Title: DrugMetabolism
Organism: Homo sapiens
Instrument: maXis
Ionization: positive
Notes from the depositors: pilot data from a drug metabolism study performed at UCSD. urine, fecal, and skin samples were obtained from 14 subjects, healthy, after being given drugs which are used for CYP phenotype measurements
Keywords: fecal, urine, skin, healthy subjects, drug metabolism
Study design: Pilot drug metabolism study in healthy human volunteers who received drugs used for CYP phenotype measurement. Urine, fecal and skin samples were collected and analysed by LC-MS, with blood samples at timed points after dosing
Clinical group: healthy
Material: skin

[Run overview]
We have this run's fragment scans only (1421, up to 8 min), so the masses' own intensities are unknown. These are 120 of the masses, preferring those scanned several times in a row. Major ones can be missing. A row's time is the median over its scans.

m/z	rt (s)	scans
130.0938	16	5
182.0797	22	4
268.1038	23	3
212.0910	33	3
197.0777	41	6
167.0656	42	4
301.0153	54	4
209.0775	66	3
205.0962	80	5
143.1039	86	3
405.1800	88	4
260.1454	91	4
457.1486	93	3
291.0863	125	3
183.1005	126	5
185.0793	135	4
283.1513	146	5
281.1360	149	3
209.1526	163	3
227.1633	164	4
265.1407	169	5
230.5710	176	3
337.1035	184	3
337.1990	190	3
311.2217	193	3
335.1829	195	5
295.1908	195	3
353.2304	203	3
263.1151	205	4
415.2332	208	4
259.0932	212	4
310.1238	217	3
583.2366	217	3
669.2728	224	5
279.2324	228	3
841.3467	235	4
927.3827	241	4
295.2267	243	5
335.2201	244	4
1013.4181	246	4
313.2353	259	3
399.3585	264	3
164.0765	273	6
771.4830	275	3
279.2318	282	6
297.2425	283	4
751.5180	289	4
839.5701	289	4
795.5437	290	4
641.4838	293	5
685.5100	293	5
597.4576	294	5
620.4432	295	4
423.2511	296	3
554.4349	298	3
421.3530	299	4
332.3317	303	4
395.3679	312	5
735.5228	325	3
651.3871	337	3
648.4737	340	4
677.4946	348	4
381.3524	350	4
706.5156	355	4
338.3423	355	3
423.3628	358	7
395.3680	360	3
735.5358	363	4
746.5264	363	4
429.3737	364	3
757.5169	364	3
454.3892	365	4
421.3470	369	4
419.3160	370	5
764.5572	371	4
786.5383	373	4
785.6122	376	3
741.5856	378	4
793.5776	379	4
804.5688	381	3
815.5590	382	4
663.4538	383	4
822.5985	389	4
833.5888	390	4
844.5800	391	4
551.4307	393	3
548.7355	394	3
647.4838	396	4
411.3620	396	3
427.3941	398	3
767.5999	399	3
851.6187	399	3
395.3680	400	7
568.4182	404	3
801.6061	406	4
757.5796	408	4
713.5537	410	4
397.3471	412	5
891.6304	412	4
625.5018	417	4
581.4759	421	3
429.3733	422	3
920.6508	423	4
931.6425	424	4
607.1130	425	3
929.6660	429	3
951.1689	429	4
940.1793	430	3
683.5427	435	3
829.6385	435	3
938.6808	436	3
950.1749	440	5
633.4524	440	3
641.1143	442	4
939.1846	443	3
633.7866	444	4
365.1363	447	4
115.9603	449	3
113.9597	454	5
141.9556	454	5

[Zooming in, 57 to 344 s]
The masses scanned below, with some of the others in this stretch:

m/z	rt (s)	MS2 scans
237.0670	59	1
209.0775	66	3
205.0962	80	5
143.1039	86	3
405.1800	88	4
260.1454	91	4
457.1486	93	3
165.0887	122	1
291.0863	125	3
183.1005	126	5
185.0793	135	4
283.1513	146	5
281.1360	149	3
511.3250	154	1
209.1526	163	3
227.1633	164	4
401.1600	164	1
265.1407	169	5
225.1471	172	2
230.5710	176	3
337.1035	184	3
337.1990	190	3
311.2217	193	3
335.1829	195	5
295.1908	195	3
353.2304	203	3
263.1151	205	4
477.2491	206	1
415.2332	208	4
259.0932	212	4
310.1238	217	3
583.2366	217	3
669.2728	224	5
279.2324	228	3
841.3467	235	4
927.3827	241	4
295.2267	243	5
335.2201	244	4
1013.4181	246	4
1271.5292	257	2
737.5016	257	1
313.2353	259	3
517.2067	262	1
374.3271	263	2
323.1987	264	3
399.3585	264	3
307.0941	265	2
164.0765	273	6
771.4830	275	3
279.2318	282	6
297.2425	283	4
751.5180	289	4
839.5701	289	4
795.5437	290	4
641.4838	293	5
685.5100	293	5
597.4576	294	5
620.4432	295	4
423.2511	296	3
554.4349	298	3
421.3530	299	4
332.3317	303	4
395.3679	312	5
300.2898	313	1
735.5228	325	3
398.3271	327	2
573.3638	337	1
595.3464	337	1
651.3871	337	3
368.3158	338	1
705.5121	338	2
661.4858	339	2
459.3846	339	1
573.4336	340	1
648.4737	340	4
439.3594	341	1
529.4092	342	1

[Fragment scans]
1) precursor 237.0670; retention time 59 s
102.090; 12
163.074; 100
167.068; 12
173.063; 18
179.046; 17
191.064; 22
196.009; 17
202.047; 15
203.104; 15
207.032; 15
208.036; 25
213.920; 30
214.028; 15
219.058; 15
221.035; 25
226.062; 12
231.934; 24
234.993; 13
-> Ranked ion formulas (unconfirmed): C11H13N2O2S+ 0.27.

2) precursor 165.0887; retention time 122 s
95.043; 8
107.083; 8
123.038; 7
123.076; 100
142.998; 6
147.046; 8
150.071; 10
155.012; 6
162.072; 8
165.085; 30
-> Tentative composition C8H14NaO2+.
Annotated peaks: 123.076 = C6H12NaO+ (C2H2O lost)
Possible structures for C8H14O2 [M+Na]+ (probability): gamma-Octanolactone, CCCCC1CCC(=O)O1, p=0.35; not listed, p=0.65

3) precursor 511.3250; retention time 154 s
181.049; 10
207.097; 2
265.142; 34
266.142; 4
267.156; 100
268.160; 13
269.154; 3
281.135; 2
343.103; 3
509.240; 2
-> The ion is C26H48NaO8+.
Annotated peaks: 181.049 = C9H9O4+

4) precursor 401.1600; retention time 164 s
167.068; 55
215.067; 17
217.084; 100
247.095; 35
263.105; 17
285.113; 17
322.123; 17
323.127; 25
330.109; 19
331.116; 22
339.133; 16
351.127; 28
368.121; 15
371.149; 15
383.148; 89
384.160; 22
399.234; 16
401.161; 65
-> The ion is C22H25O7+.
Annotated peaks: 383.148 = C22H23O6+ (H2O lost); 371.149 = C21H23O6+ (CH2O lost); 331.116 = C18H19O6+ (C4H6O lost); 323.127 = C20H19O4+ (C2H6O3 lost); 285.113 = C17H17O4+; 263.105 = C18H15O2+; 247.095 = C14H15O4+; 217.084 = C13H13O3+; 215.067 = C13H11O3+; 167.068 = C9H11O3+

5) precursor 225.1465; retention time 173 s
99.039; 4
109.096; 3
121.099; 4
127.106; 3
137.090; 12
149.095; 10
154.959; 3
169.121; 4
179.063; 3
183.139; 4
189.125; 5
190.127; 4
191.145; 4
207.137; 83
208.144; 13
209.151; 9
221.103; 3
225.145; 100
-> Ion C13H21O3+, likely [M+H]+ of C13H20O3; structure open.
Annotated peaks: 225.145 = C13H21O3+ precursor; 207.137 = C13H19O2+ (H2O lost); 189.125 = C13H17O+ (2 H2O lost); 169.121 = C10H17O2+ (C3H4O lost); 149.095 = C10H13O+ (C3H8O2 lost); 121.099 = C9H13+

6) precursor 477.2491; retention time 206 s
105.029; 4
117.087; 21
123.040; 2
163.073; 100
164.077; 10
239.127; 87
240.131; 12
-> The ion is C26H37O8+. Likely class: Benzene and substituted derivatives.
Annotated peaks: 239.127 = C13H19O4+; 163.073 = C10H11O2+

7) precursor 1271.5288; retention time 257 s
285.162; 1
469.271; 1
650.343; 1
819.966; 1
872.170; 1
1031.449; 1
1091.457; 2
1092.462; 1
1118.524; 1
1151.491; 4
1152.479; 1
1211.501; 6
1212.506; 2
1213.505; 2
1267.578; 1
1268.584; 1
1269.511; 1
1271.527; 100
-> Precursor loses C2H4O2 to 1211.501, C6H12O6 to 1091.457.

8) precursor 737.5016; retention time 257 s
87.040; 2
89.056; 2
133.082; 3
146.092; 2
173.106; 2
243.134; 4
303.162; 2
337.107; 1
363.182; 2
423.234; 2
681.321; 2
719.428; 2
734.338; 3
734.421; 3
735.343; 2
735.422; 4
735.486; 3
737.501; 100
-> Tentative composition C36H74NaO13+. This ion alone may not settle the call.

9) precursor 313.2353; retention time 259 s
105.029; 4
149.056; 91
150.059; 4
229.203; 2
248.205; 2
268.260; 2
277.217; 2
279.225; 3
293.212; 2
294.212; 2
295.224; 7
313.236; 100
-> The ion is C18H33O4+. This scan alone may not settle the call.

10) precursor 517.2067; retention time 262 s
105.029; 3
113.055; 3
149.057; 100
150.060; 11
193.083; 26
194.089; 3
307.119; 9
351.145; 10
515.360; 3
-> Tentative composition C27H33O10+. This ion alone may not settle the call. Much of the strong signal is not assigned to this ion.

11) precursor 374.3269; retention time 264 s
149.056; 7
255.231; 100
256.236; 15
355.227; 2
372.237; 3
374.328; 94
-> Ion C21H44NO4+, likely [M]+ of C21H44NO4; structure open.
Annotated peaks: 374.328 = C21H44NO4+ precursor; 255.231 = C16H31O2+
Possible structures for C21H44NO4 [M]+ (probability): bis(2-hydroxyethyl)-methyl-(2-tetradecanoyloxyethyl)azanium, CCCCCCCCCCCCCC(=O)OCC[N+](C)(CCO)CCO, p=0.51; not listed, p=0.49

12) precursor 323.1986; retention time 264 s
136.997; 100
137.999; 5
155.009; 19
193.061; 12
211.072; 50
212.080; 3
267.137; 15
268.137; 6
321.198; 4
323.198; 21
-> Tentative composition C15H32O5P+. This scan alone may not settle the call.

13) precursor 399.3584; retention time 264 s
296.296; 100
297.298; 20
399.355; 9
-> [M+H]+ of C23H46N2O3; probably pendecamaine, CCCCCCCCCCCCCCCC(=O)NCCC[N+](C)(C)CC(=O)[O-] or a near isomer. Likely class: Carboxylic acids and derivatives.
Annotated peaks: 399.355 = C23H47N2O3+ precursor; 296.296 = C19H38NO+

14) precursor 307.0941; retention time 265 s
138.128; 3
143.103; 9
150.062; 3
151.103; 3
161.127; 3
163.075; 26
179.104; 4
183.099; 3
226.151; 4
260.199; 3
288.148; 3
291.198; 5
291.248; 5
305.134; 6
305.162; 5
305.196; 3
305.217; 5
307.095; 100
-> Tentative composition C17H16NaO4+. This scan alone may not settle the call.

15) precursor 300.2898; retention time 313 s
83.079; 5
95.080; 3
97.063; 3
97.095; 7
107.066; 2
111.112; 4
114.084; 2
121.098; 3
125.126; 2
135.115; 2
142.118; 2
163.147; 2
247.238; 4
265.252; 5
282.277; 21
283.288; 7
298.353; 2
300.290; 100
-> The ion is C18H38NO2+.
Annotated peaks: 300.290 = C18H38NO2+ precursor; 282.277 = C18H36NO+ (H2O lost); 265.252 = C18H33O+ (H2O + NH3 lost); 163.147 = C12H19+; 135.115 = C10H15+; 97.063 = C6H9O+

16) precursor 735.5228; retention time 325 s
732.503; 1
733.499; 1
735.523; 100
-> Tentative composition C37H76NaO12+. This ion alone may not settle the call.

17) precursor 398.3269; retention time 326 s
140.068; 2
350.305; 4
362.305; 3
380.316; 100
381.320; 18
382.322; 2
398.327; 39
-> The ion is C23H44NO4+.
Annotated peaks: 398.327 = C23H44NO4+ precursor; 380.316 = C23H42NO3+ (H2O lost); 350.305 = C22H40NO2+ (CH4O2 lost)

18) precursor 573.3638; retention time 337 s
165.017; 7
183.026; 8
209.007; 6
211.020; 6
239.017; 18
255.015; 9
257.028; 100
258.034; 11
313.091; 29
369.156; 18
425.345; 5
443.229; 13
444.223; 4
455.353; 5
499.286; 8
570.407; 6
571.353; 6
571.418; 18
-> Ion C30H53O10+, likely [M+H]+ of C30H52O10; structure open.
Annotated peaks: 499.286 = C26H43O9+ (C4H10O lost); 443.229 = C22H35O9+; 313.091 = C14H17O8+; 257.028 = C10H9O8+; 255.015 = C10H7O8+; 239.017 = C10H7O7+; 209.007 = C9H5O6+; 183.026 = C8H7O5+; 165.017 = C8H5O4+

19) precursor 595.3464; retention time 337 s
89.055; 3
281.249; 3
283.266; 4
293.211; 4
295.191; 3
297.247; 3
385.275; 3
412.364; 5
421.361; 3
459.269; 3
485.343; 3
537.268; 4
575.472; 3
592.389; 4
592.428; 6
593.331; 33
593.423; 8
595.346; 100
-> Elutes with scan 18, and together they fit one molecule, C30H52O10, as [M+H]+ there and [M+Na]+ here. That would make the ion C30H52NaO10+.

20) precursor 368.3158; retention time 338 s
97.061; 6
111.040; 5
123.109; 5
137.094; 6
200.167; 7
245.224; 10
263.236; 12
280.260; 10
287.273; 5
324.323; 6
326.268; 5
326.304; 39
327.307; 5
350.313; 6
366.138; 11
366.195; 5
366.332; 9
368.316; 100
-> Precursor loses C2H2O to 326.304, C3H6 to 326.268, CO2 to 324.323. Ranked ion formulas (unconfirmed): C22H42NO3+ 0.48.

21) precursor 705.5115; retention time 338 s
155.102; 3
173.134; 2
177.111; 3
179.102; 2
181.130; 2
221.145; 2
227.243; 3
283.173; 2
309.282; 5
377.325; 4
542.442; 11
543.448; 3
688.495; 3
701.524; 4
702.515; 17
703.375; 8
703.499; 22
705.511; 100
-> Tentative composition C36H74NaO11+. This ion alone may not settle the call.

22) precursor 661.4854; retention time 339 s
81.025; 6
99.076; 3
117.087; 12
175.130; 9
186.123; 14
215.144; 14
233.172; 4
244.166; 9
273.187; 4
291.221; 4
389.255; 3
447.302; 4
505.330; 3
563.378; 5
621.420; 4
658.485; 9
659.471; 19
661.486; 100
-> The ion is C34H70NaO10+. This ion alone may not settle the call.

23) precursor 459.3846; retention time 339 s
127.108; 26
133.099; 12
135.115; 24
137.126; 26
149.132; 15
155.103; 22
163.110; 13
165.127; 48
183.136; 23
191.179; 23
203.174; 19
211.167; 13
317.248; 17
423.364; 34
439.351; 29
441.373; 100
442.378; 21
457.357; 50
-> Tentative composition C30H51O3+.
Annotated peaks: 441.373 = C30H49O2+ (H2O lost); 423.364 = C30H47O+ (2 H2O lost); 317.248 = C21H33O2+; 211.167 = C13H23O2+; 191.179 = C14H23+; 183.136 = C11H19O2+; 165.127 = C11H17O+; 163.110 = C11H15O+; 149.132 = C11H17+; 135.115 = C10H15+

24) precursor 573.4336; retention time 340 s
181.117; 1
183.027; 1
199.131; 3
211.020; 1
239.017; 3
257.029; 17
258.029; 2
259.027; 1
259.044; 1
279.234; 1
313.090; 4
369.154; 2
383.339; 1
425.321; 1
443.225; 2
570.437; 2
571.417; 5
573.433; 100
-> The ion is C30H62NaO8+. This ion alone may not settle the call.

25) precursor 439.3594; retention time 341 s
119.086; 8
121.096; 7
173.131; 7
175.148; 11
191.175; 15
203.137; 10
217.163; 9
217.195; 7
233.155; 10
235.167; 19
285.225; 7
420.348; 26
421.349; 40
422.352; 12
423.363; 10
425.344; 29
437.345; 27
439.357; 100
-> Tentative composition C30H47O2+. This scan alone may not settle the call.

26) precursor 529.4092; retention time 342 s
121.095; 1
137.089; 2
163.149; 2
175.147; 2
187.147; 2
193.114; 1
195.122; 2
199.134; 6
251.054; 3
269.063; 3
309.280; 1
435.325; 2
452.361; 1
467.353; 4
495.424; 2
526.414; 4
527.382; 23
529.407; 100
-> The ion is C28H58NaO7+. This ion alone may not settle the call.

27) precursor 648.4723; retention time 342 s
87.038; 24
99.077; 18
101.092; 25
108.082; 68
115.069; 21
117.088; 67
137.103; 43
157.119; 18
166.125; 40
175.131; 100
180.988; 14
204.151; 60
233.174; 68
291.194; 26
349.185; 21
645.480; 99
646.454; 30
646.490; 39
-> Low-mass fragments fit 108.082 C7H10N+.

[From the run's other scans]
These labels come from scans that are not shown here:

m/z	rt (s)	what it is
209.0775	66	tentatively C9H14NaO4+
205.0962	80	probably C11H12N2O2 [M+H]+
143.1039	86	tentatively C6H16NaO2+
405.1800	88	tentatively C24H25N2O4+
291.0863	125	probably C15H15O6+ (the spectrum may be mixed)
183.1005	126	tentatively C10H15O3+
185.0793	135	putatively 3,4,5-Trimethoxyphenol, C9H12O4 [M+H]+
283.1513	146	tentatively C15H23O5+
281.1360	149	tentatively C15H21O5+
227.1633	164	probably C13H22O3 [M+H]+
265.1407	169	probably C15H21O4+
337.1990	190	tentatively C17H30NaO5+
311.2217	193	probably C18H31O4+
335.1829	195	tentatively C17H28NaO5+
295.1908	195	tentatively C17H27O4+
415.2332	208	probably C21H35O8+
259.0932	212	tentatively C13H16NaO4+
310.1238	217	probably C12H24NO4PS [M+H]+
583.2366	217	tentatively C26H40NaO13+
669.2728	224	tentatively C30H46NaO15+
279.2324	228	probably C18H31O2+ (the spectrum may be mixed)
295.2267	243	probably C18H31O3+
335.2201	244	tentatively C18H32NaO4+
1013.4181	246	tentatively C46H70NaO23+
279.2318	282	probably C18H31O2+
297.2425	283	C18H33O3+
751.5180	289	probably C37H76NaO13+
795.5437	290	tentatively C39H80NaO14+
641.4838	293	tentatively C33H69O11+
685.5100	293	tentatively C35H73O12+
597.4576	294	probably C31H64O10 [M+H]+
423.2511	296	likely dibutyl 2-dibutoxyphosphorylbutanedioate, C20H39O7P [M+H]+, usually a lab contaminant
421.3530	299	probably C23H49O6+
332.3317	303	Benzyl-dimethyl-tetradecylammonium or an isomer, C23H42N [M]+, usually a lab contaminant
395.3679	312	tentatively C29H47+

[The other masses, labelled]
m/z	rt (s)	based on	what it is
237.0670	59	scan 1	unlabelled
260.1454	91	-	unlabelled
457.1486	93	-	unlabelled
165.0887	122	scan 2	tentatively C8H14NaO2+
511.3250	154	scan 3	C26H48NaO8+
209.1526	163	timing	probably [M+H-H2O]+ of the molecule that gives 227.1633 (C13H22O3)
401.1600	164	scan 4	C22H25O7+
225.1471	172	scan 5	probably C13H20O3 [M+H]+
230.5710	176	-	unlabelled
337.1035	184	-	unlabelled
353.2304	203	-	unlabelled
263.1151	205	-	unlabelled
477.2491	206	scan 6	C26H37O8+
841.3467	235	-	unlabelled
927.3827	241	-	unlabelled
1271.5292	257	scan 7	unlabelled
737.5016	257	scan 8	tentatively C36H74NaO13+
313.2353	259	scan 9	probably C18H33O4+
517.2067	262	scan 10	tentatively C27H33O10+ (the spectrum may be mixed)
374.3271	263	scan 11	probably C21H44NO4 [M]+
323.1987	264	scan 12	tentatively C15H32O5P+
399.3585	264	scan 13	likely pendecamaine or an isomer, C23H46N2O3 [M+H]+, usually a lab contaminant
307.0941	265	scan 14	tentatively C17H16NaO4+
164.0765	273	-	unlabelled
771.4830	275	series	probably a PEG-type polymer or detergent, one of a series with steps of C2H4O
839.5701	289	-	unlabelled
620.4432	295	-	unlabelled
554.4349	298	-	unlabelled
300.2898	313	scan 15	C18H38NO2+
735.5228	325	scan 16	tentatively C37H76NaO12+
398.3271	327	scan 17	C23H44NO4+
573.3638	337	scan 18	probably C30H52O10 [M+H]+
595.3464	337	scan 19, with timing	probably [M+Na]+ of the molecule that gives 573.3638 (C30H52O10)
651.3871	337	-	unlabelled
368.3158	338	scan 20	unlabelled
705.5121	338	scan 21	tentatively C36H74NaO11+, in a PEG-type series, so probably a contaminant
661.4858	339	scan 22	probably C34H70NaO10+, in a PEG-type series, so probably a contaminant
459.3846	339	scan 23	tentatively C30H51O3+
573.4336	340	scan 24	probably C30H62NaO8+, in a PEG-type series, so probably a contaminant
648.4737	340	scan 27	unlabelled
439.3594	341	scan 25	tentatively C30H47O2+
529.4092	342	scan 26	probably C28H58NaO7+, in a PEG-type series, so probably a contaminant

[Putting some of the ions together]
- At 164 s, 2 masses probably come from one molecule, C13H22O3: 227.1633 [M+H]+ and 209.1526 [M+H-H2O]+.
- At 337 s, 2 masses probably come from one molecule, C30H52O10: 573.3638 [M+H]+ and 595.3464 [M+Na]+.